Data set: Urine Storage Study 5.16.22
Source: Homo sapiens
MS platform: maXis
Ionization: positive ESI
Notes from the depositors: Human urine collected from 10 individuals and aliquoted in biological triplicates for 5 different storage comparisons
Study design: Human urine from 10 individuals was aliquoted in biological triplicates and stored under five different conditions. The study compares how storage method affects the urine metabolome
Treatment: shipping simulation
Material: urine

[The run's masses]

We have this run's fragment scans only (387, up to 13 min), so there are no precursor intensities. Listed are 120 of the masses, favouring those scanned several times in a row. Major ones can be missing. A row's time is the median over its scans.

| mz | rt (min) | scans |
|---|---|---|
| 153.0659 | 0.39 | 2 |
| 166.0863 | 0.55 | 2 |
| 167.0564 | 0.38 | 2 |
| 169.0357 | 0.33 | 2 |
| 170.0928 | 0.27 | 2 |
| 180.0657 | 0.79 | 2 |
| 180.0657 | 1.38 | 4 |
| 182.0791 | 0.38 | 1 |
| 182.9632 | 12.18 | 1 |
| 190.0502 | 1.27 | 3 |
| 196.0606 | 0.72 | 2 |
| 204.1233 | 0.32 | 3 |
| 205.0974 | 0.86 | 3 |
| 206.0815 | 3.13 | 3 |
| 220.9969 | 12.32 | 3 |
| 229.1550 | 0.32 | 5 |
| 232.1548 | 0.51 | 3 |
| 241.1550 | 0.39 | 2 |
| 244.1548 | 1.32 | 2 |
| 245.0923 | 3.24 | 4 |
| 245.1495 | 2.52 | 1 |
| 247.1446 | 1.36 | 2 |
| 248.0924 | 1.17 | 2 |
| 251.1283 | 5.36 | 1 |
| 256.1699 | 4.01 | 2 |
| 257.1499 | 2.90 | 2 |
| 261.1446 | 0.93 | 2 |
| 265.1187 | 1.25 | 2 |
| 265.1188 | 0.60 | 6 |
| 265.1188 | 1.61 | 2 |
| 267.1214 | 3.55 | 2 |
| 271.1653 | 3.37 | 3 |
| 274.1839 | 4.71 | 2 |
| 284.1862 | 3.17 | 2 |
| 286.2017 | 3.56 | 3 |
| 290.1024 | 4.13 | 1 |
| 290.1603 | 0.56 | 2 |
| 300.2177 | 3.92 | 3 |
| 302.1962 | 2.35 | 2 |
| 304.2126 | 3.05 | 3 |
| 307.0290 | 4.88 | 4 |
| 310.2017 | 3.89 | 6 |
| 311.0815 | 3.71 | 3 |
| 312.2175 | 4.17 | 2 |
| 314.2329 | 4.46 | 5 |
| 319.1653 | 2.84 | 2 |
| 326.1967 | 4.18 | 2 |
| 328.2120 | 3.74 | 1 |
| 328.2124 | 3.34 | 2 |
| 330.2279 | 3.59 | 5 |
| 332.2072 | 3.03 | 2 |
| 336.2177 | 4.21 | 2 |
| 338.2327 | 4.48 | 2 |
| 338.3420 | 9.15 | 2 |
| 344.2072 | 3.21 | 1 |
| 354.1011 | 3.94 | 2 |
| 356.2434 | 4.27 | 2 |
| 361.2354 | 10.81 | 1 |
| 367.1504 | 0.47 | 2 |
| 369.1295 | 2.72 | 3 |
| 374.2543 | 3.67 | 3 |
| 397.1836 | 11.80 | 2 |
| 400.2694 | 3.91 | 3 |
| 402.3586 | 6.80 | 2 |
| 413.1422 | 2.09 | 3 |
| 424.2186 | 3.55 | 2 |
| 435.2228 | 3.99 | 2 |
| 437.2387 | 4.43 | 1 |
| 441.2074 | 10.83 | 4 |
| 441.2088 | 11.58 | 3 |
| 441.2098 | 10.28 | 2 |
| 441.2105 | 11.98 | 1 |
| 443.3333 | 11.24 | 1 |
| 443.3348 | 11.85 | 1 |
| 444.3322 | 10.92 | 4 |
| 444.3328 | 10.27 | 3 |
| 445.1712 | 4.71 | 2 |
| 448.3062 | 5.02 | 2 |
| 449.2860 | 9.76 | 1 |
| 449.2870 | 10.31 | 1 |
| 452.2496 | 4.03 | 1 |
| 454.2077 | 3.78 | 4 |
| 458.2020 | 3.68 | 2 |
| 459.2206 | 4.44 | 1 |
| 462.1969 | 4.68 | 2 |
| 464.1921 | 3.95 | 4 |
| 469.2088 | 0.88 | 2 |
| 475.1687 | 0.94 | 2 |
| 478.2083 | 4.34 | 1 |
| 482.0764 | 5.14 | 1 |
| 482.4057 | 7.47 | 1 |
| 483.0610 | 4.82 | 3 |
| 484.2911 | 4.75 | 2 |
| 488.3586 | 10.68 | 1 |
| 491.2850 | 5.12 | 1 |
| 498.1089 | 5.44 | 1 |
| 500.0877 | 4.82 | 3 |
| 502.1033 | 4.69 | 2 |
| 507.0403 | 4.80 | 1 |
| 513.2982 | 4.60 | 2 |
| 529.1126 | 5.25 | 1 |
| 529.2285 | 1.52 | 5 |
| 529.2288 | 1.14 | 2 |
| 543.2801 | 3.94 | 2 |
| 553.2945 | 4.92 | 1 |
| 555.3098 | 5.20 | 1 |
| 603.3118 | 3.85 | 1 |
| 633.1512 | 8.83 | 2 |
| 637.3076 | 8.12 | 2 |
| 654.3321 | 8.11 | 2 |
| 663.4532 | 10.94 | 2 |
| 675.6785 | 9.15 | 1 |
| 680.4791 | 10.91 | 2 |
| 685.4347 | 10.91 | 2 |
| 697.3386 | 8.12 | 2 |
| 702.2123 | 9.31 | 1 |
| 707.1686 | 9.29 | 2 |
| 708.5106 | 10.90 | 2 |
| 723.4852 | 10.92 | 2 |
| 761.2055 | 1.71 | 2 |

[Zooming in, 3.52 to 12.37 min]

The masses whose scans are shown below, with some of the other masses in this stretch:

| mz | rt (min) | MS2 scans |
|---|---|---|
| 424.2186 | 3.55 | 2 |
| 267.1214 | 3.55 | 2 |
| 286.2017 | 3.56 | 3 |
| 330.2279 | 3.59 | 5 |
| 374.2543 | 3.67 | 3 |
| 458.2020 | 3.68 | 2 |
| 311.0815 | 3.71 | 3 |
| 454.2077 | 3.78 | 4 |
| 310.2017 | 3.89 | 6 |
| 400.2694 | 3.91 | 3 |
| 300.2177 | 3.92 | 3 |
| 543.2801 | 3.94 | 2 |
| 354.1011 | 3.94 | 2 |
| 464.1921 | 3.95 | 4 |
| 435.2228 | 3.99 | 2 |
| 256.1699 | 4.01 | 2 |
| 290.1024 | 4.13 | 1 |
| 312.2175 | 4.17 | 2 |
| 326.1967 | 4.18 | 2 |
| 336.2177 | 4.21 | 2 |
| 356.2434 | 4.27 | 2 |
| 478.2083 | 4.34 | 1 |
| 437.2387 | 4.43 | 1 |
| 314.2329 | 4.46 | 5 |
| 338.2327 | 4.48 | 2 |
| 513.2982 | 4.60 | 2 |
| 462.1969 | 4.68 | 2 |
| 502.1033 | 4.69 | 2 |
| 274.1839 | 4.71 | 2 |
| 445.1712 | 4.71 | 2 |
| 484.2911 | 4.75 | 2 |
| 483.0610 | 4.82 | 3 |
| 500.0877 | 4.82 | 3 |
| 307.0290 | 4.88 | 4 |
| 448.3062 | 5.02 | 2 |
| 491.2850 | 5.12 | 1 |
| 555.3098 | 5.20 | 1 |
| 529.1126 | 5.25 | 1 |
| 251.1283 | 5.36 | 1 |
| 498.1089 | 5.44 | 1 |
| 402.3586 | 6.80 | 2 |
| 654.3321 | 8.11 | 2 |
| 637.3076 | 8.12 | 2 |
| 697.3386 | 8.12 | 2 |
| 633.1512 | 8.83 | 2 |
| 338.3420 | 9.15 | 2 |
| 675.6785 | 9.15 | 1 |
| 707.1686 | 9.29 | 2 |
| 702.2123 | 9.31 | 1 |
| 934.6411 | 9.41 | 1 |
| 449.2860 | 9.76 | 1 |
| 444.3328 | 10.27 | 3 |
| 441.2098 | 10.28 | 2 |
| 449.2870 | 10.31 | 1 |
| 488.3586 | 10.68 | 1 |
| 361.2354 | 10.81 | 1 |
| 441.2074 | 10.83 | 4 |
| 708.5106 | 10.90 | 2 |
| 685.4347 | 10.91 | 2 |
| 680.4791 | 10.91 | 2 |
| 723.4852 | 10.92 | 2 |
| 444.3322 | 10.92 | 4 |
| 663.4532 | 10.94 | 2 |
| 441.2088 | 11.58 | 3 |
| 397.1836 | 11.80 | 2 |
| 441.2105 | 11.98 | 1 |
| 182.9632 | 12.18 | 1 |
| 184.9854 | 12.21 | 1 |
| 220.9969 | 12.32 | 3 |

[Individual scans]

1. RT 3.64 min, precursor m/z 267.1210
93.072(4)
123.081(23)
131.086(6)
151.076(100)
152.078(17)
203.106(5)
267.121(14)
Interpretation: Likely formula C12H20O5 ([M+Na]+, ion C12H20NaO5+). Another ion of the same compound would help confirm this.
Peaks:
123.081 = C8H11O+
131.086 = C10H11+
151.076 = C9H11O2+
267.121 = C12H20NaO5+ precursor

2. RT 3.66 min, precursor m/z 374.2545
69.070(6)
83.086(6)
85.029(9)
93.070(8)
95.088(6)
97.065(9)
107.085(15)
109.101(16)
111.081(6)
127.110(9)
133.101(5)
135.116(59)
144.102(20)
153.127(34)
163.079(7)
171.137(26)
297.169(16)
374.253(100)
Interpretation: Likely formula C19H35NO6 ([M+H]+, ion C19H36NO6+).
Peaks:
69.070 = C5H9+
83.086 = C6H11+
93.070 = C7H9+
97.065 = C6H9O+
107.085 = C8H11+
109.101 = C8H13+
111.081 = C7H11O+
133.101 = C10H13+
135.116 = C10H15+
144.102 = C7H14NO2+
153.127 = C10H17O+
171.137 = C10H19O2+
297.169 = C16H25O5+
374.253 = C19H36NO6+ precursor
Possible structures for C19H35NO6 [M+H]+ (probability):
CCCCCC(O)C1CCC(CC(=O)OC(CC(=O)[O-])C[N+](C)(C)C)O1 (in silico) 0.12
none of these 0.88

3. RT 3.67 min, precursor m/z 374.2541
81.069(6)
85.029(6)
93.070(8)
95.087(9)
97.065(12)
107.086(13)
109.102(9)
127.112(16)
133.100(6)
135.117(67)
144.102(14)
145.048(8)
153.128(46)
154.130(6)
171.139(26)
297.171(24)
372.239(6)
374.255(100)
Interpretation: Likely formula C19H35NO6 ([M+H]+, ion C19H36NO6+).
Peaks:
81.069 = C6H9+
93.070 = C7H9+
97.065 = C6H9O+
107.086 = C8H11+
109.102 = C8H13+
127.112 = C8H15O+
135.117 = C10H15+
144.102 = C7H14NO2+
153.128 = C10H17O+
297.171 = C16H25O5+
374.255 = C19H36NO6+ precursor
Possible structures for C19H35NO6 [M+H]+ (probability):
CCCCCC(O)C1CCC(CC(=O)OC(CC(=O)[O-])C[N+](C)(C)C)O1 (in silico) 0.12
none of these 0.88

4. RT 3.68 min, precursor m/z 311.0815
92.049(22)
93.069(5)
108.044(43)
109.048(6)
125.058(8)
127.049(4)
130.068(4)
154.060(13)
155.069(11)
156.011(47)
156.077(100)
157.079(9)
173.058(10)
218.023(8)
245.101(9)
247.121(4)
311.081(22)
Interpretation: [M+H]+ of C12H14N4O4S, probably Sulfadimethoxine, COc1cc(NS(=O)(=O)c2ccc(N)cc2)nc(OC)n1. Class: Benzene and substituted derivatives.
Peaks:
92.049 = C6H6N+ (*c1ccc(N)cc1)
93.069 = C7H9+
108.044 = C6H6NO+
127.049 = C5H7N2O2+
130.068 = C6H12NS+
154.060 = C6H8N3O2+ (*Nc1cc(OC)nc(OC)n1)
155.069 = C6H9N3O2+•
156.011 = C6H6NO2S+ (*S(=O)(=O)c1ccc(N)cc1)
156.077 = C6H10N3O2+ (*Nc1cc(OC)nc(OC)n1)
218.023 = C6H8N3O4S+ (*S(=O)(=O)Nc1cc(OC)nc(OC)n1)
311.081 = C12H15N4O4S+ precursor
Possible structures for C12H14N4O4S [M+H]+ (probability):
Sulfadimethoxine, COc1cc(NS(=O)(=O)c2ccc(N)cc2)nc(OC)n1 0.78
sulphamoprine, COc1cc(OC)nc(NS(=O)(=O)c2ccc(N)cc2)n1 0.09
Sulfadoxine, COc1ncnc(NS(=O)(=O)c2ccc(N)cc2)c1OC 0.05
none of these 0.08

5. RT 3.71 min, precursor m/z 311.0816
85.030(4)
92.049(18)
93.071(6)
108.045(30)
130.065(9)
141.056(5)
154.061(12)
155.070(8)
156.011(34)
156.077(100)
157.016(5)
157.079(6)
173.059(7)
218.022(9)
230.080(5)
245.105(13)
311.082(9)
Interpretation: [M+H]+ of C12H14N4O4S, probably Sulfadimethoxine, COc1cc(NS(=O)(=O)c2ccc(N)cc2)nc(OC)n1. Class: Benzene and substituted derivatives.
Peaks:
92.049 = C6H6N+ (*c1ccc(N)cc1)
93.071 = C7H9+
108.045 = C6H6NO+
130.065 = C9H8N+
154.061 = C6H8N3O2+ (*Nc1cc(OC)nc(OC)n1)
155.070 = C8H11O3+
156.011 = C6H6NO2S+ (*S(=O)(=O)c1ccc(N)cc1)
156.077 = C6H10N3O2+ (*Nc1cc(OC)nc(OC)n1)
311.082 = C12H15N4O4S+ precursor
Possible structures for C12H14N4O4S [M+H]+ (probability):
Sulfadimethoxine, COc1cc(NS(=O)(=O)c2ccc(N)cc2)nc(OC)n1 0.77
sulphamoprine, COc1cc(OC)nc(NS(=O)(=O)c2ccc(N)cc2)n1 0.09
Sulfadoxine, COc1ncnc(NS(=O)(=O)c2ccc(N)cc2)c1OC 0.05
none of these 0.09

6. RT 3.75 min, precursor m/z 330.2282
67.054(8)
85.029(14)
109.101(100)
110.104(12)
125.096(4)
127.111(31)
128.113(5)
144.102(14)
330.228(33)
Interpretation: Likely formula C17H31NO5 ([M+H]+, ion C17H32NO5+).
Peaks:
67.054 = C5H7+
85.029 = C4H5O2+
109.101 = C8H13+
125.096 = C8H13O+
127.111 = C8H15O+
144.102 = C7H14NO2+
330.228 = C17H32NO5+ precursor

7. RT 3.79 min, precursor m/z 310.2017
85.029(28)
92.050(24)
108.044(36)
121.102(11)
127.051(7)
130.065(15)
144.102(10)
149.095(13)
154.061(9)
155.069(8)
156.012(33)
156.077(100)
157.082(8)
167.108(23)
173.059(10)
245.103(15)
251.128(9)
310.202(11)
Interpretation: Composition C17H28NO4+; not identified further. This scan alone may not settle the call.

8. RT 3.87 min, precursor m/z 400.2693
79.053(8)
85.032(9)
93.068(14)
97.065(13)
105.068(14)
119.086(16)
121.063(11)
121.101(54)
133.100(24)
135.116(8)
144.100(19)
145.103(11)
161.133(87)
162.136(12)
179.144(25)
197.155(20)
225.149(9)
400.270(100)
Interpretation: Ion formula probably C21H38NO6+. This scan alone may not settle the call.
Peaks:
79.053 = C6H7+
97.065 = C6H9O+
119.086 = C9H11+
121.101 = C9H13+
135.116 = C10H15+
161.133 = C12H17+
179.144 = C12H19O+
197.155 = C12H21O2+
225.149 = C13H21O3+
400.270 = C21H38NO6+ precursor

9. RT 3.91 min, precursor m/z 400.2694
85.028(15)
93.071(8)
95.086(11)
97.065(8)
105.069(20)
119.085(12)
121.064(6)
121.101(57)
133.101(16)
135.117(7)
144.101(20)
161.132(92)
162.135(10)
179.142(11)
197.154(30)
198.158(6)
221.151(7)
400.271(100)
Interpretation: A weak lead: CAR 14:2;O2, C21H37NO6, [M+H]+.
Peaks:
85.028 = C4H5O2+
93.071 = C7H9+
95.086 = C7H11+
97.065 = C6H9O+
105.069 = C8H9+
119.085 = C9H11+
121.101 = C9H13+
133.101 = C10H13+
135.117 = C10H15+
144.101 = C7H14NO2+
161.132 = C12H17+
197.154 = C12H21O2+
400.271 = C21H38NO6+ precursor

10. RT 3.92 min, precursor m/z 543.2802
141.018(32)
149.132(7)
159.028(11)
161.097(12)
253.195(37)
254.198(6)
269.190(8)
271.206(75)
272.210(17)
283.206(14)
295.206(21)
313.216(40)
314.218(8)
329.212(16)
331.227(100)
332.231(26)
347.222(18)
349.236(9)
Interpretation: Likely formula C27H42O11 ([M+H]+, ion C27H43O11+). Class: Steroids and steroid derivatives.
Peaks:
141.018 = C6H5O4+
149.132 = C11H17+
159.028 = C6H7O5+
161.097 = C11H13O+
253.195 = C19H25+
269.190 = C19H25O+
271.206 = C19H27O+
283.206 = C20H27O+
295.206 = C21H27O+
313.216 = C21H29O2+
329.212 = C21H29O3+
331.227 = C21H31O3+
347.222 = C21H31O4+
349.236 = C21H33O4+
Possible structures for C27H42O11 [M+H]+ (probability):
CC12CCC(OC3OC(C(=O)O)C(O)C(O)C3O)CC1CCC1C2C(=O)CC2(C)C1CCC2(O)C(O)CO 0.23
Cortolone-3-glucuronide, CC12CC(OC3OC(C(=O)O)C(O)C(O)C3O)CCC1CCC1C2C(=O)CC2(C)C1CCC2(O)C(O)CO 0.13
CC12CCC(O)CC1CCC1C2C(O)CC2(C)C1CCC2(O)C(=O)COC1OC(C(=O)O)C(O)C(O)C1O 0.05
none of these 0.59

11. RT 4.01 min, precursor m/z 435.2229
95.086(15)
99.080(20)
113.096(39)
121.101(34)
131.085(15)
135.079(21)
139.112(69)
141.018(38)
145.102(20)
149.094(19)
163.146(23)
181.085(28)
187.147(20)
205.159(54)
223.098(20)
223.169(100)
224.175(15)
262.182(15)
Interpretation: Likely formula C20H34O10 ([M+H]+, ion C20H35O10+).
Peaks:
95.086 = C7H11+
99.080 = C6H11O+
113.096 = C7H13O+
121.101 = C9H13+
131.085 = C10H11+
139.112 = C9H15O+
141.018 = C6H5O4+
145.102 = C11H13+
181.085 = C10H13O3+
205.159 = C14H21O+
223.169 = C14H23O2+

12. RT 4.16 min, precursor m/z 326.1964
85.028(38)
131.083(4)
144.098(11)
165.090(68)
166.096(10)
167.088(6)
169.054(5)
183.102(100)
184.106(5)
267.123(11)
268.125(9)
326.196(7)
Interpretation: Ion formula probably C17H28NO5+. The call may need more than this one scan.
Peaks:
85.028 = C4H5O2+
165.090 = C10H13O2+
183.102 = C10H15O3+
267.123 = C14H19O5+ loss of C3H9N
326.196 = C17H28NO5+ precursor

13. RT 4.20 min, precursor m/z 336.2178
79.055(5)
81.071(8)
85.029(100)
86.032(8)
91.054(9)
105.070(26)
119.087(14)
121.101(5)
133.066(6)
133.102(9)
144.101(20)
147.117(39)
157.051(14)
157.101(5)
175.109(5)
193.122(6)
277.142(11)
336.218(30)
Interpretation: A weak lead: CAR 12:4, C19H29NO4, [M+H]+.
Peaks:
79.055 = C6H7+
81.071 = C6H9+
85.029 = C4H5O2+
91.054 = C7H7+
105.070 = C8H9+
121.101 = C9H13+
133.102 = C10H13+
144.101 = C7H14NO2+
147.117 = C11H15+
157.051 = C10H7NO+•
157.101 = C12H13+
193.122 = C12H17O2+
336.218 = C19H30NO4+ precursor

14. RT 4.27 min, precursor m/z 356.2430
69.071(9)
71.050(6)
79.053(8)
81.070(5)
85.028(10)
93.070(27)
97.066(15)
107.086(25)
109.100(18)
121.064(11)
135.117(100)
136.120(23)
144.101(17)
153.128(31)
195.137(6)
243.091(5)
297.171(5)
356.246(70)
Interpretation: Fragments with one fitting formula: 153.128 C10H17O+, 135.117 C10H15+, 107.086 C8H11+, 93.070 C7H9+, 81.070 C6H9+. Formula candidates: C19H34NO5+ 0.29.

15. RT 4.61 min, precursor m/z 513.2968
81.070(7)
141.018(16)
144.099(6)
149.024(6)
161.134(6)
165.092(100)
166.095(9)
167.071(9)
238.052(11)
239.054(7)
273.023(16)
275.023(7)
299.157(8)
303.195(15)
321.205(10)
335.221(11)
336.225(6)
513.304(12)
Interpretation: Fragments with one fitting formula: 165.092 C10H13O2+, 141.018 C6H5O4+, 81.070 C6H9+.

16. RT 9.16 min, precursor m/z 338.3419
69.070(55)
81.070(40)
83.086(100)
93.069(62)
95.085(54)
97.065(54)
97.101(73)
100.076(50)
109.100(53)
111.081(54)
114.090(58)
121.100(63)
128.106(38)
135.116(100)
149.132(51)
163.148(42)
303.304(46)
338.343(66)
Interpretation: Likely formula C22H43NO ([M+H]+, ion C22H44NO+). Class: Fatty Acyls.
Peaks:
69.070 = C5H9+
81.070 = C6H9+
83.086 = C6H11+
93.069 = C7H9+
95.085 = C7H11+
97.065 = C6H9O+
97.101 = C7H13+
100.076 = C5H10NO+
109.100 = C8H13+
111.081 = C7H11O+
114.090 = C6H12NO+
128.106 = C7H14NO+
135.116 = C10H15+
149.132 = C11H17+
163.148 = C12H19+
303.304 = C22H39+ loss of H2O + NH3
338.343 = C22H44NO+ precursor

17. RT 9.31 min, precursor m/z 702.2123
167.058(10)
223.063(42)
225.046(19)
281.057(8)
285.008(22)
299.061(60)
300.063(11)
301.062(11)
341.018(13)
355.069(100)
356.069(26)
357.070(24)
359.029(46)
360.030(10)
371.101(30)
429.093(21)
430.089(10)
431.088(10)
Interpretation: Likely siloxane background ion.

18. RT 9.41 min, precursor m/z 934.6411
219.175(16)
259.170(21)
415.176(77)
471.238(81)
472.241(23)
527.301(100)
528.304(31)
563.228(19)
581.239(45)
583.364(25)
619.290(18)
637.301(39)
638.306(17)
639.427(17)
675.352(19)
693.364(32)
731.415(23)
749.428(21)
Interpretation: Tentatively CC(C)(C)c1cc(CCC(=O)OCC(CO)(COC(=O)CCc2cc(C(C)(C)C)c(O)c(C(C)(C)C)c2)COC(=O)CCc2cc(C(C)(C)C)c(O)c(C(C)(C)C)c2)cc(C(C)(C)C)c1O (C56H84O10, [M+NH4]+). This scan alone may not settle the call.
Peaks:
219.175 = C15H23O+
259.170 = C17H23O2+
415.176 = C23H27O7+
471.238 = C27H35O7+
527.301 = C31H43O7+
581.239 = C32H37O10+
583.364 = C35H51O7+
637.301 = C36H45O10+
639.427 = C39H59O7+
693.364 = C40H53O10+
749.428 = C44H61O10+
Possible structures for C56H84O10 [M+NH4]+ (probability):
CC(C)(C)c1cc(CCC(=O)OCC(CO)(COC(=O)CCc2cc(C(C)(C)C)c(O)c(C(C)(C)C)c2)COC(=O)CCc2cc(C(C)(C)C)c(O)c(C(C)(C)C)c2)cc(C(C)(C)C)c1O 0.64
none of these 0.36

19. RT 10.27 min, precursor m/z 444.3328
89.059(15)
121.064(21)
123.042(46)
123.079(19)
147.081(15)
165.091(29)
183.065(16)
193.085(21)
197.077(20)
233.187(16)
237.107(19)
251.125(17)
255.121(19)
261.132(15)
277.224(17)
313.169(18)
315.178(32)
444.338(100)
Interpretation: Composition C24H46NO6+; not identified further. This scan alone may not settle the call.

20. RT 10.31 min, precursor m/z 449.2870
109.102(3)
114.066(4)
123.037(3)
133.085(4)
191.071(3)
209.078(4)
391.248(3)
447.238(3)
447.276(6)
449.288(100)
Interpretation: Ion formula probably C24H42NaO6+. Another ion of the same compound would help confirm this.

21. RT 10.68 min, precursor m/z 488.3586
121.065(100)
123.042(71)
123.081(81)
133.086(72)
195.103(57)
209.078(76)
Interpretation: Composition C26H50NO7+; not identified further. This scan alone may not settle the call.
Peaks:
121.065 = C8H9O+
123.081 = C8H11O+

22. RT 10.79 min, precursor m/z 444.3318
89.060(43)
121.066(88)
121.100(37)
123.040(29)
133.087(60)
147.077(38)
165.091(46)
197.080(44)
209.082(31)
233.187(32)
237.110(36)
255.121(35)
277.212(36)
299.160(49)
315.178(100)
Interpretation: Ion formula probably C24H46NO6+.

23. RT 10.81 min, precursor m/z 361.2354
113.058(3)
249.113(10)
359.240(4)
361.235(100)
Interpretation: Ion formula probably C20H34NaO4+.

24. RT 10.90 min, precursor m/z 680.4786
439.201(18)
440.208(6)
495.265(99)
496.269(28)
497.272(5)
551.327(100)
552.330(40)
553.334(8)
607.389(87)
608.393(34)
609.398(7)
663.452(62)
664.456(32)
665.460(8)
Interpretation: [M+NH4]+ of C42H63O4P, probably Tris(2,4-di-tert-butylphenyl)phosphate, CC(C)(C)c1ccc(OP(=O)(Oc2ccc(C(C)(C)C)cc2C(C)(C)C)Oc2ccc(C(C)(C)C)cc2C(C)(C)C)c(C(C)(C)C)c1. Class: Organic phosphoric acids and derivatives.
Peaks:
495.265 = C30H40O4P+
551.327 = C34H48O4P+
607.389 = C38H56O4P+ loss of C4H11N
663.452 = C42H64O4P+ loss of NH3
Possible structures for C42H63O4P [M+NH4]+ (probability):
Tris(2,4-di-tert-butylphenyl)phosphate, CC(C)(C)c1ccc(OP(=O)(Oc2ccc(C(C)(C)C)cc2C(C)(C)C)Oc2ccc(C(C)(C)C)cc2C(C)(C)C)c(C(C)(C)C)c1 0.80
none of these 0.20

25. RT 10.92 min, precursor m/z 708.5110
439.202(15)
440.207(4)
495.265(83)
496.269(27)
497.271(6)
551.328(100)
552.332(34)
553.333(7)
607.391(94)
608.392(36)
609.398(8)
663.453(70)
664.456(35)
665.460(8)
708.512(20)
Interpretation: Neutral losses: C2H7N to 663.453. Formula candidates: C46H66N3O3+ 0.16.

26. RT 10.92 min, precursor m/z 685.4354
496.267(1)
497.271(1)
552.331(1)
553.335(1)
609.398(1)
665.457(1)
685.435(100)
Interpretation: Appears at about the same time as scan 24, and the two masses fit one molecule, C42H63O4P, as [M+NH4]+ there and [M+Na]+ here. So this ion is probably C42H63NaO4P+.

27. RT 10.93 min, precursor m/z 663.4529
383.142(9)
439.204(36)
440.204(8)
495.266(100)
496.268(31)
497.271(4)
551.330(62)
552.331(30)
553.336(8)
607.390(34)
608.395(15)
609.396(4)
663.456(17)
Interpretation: Comes out with scan 24, and the two masses fit one molecule, C42H63O4P, as [M+NH4]+ there and [M+H]+ here. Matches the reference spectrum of Tris(2,4-di-tert-butylphenyl)phosphate. Formula C42H63O4P, ion [M+H]+, structure C(C)(C)(C)c1ccc(OP(=O)(Oc2ccc(C(C)(C)C)cc2C(C)(C)C)Oc2ccc(C(C)(C)C)cc2C(C)(C)C)c(C(C)(C)C)c1. (Organic acids and derivatives > Organic phosphoric acids and derivatives).
Peaks:
383.142 = C22H24O4P+
439.204 = C26H32O4P+
495.266 = C30H40O4P+
551.330 = C34H48O4P+
607.390 = C38H56O4P+ loss of C4H8
663.456 = C42H64O4P+ precursor

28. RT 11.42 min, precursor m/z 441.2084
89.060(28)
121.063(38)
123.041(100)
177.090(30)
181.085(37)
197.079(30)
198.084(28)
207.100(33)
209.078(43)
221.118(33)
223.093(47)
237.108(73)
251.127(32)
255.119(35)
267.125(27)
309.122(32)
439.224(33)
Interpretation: Composition C20H34NaO9+; not identified further. This scan alone may not settle the call.

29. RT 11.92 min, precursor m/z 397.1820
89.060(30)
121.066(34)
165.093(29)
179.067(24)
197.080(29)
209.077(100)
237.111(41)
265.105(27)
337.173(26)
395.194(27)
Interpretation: Ion formula probably C18H30NaO8+. This scan alone may not settle the call.

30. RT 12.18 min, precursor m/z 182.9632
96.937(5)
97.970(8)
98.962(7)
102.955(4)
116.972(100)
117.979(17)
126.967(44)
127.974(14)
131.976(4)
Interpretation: Likely inorganic or metal-containing ion.

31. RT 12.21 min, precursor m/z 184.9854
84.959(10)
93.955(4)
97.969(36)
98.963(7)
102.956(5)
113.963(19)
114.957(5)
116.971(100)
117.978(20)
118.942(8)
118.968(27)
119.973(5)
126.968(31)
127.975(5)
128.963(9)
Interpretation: Likely inorganic or metal-containing ion.

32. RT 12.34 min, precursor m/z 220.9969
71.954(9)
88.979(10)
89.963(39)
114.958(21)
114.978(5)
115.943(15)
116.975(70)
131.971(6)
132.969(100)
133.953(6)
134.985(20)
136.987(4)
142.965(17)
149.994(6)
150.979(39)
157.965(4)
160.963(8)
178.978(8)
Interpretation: Likely inorganic or metal-containing ion.

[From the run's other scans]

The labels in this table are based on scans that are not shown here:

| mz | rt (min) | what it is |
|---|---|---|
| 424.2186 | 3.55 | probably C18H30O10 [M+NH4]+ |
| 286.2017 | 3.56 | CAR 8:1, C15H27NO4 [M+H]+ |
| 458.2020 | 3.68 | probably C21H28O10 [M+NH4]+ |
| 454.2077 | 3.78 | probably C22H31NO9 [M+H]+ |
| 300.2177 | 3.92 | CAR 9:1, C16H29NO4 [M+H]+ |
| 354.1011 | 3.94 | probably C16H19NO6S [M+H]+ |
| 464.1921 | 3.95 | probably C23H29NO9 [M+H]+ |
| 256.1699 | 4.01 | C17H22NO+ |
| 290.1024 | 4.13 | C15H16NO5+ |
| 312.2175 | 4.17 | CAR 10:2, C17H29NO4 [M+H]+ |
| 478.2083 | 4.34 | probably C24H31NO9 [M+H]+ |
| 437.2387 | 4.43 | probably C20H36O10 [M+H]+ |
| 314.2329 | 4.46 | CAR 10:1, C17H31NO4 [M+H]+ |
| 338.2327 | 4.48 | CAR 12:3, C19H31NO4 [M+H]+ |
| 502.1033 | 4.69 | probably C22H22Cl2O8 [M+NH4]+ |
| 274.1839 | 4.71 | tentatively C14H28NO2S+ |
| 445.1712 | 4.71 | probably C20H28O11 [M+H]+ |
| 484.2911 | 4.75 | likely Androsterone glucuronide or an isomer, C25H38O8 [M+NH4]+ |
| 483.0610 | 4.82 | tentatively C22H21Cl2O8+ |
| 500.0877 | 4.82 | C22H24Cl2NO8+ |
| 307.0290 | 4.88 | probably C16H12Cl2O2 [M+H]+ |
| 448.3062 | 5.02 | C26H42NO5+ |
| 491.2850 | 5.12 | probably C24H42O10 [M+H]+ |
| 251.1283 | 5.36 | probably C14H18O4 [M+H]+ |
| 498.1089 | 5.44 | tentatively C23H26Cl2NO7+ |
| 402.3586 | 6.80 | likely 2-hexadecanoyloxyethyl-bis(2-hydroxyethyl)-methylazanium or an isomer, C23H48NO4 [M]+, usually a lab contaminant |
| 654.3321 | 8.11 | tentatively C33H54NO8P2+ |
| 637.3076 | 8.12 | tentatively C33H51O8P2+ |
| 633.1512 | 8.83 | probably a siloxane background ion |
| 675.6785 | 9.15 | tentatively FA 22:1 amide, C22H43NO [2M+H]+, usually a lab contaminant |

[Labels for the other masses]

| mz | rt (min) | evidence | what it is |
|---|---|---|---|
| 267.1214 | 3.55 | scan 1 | probably C12H20O5 [M+Na]+ |
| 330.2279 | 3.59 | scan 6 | probably C17H31NO5 [M+H]+ |
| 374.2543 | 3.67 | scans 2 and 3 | probably C19H35NO6 [M+H]+ |
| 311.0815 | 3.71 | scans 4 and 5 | likely Sulfadimethoxine, C12H14N4O4S [M+H]+, often an added standard |
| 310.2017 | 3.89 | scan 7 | probably C17H28NO4+ |
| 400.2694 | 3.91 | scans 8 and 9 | tentatively CAR 14:2;O2, C21H37NO6 [M+H]+ |
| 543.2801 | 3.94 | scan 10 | probably C27H42O11 [M+H]+ |
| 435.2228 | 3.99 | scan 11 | probably C20H34O10 [M+H]+ |
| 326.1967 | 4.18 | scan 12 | tentatively C17H28NO5+ |
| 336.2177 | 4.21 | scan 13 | tentatively CAR 12:4, C19H29NO4 [M+H]+ |
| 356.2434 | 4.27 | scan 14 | unlabelled |
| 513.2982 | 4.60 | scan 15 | unlabelled |
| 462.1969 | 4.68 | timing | probably [M+NH4]+ of the molecule that gives 445.1712 (C20H28O11) |
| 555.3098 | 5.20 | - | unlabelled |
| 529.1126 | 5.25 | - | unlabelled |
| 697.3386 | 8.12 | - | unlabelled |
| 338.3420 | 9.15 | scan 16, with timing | probably [M+H]+ of the molecule that gives 675.6785 (tentatively FA 22:1 amide), usually a lab contaminant |
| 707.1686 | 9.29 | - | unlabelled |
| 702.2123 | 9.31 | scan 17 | probably a siloxane background ion |
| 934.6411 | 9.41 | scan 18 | tentatively CC(C)(C)c1cc(CCC(=O)OCC(CO)(COC(=O)CCc2cc(C(C)(C)C)c(O)c(C(C)(C)C)c2)COC(=O)CCc2cc(C(C)(C)C)c(O)c(C(C)(C)C)c2)cc(C(C)(C)C)c1O, C56H84O10 [M+NH4]+, usually a lab contaminant |
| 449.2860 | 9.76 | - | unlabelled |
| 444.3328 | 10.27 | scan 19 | probably C24H46NO6+ |
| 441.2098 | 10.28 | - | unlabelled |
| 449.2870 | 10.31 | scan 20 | tentatively C24H42NaO6+ |
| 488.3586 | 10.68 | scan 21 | probably C26H50NO7+ |
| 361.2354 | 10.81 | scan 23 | tentatively C20H34NaO4+ |
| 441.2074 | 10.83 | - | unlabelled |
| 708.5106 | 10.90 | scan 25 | unlabelled |
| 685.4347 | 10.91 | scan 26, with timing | probably [M+Na]+ of the molecule that gives 663.4532 (putatively Tris(2,4-di-tert-butylphenyl)phosphate), usually a lab contaminant |
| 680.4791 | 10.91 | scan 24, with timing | probably [M+NH4]+ of the molecule that gives 663.4532 (putatively Tris(2,4-di-tert-butylphenyl)phosphate), usually a lab contaminant |
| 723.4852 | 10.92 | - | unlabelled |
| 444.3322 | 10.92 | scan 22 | tentatively C24H46NO6+ |
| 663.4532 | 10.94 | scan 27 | putatively Tris(2,4-di-tert-butylphenyl)phosphate, C42H63O4P [M+H]+, usually a lab contaminant |
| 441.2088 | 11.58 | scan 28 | probably C20H34NaO9+ |
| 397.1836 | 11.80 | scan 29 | tentatively C18H30NaO8+ |
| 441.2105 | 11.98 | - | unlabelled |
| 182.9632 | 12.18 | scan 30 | probably an inorganic or metal-containing ion |
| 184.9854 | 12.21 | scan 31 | probably an inorganic or metal-containing ion |
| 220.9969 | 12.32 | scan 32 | probably an inorganic or metal-containing ion |

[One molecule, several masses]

- At 4.71 min, 2 masses probably come from one molecule, C20H28O11: 445.1712 [M+H]+ and 462.1969 [M+NH4]+.
- At 9.15 min, 2 masses probably come from one molecule, tentatively FA 22:1 amide (C22H43NO), usually a lab contaminant: 675.6785 [2M+H]+ and 338.3420 [M+H]+.
- At 10.94 min, 3 masses probably come from one molecule, putatively Tris(2,4-di-tert-butylphenyl)phosphate (C42H63O4P), usually a lab contaminant: 663.4532 [M+H]+, 685.4347 [M+Na]+ and 680.4791 [M+NH4]+.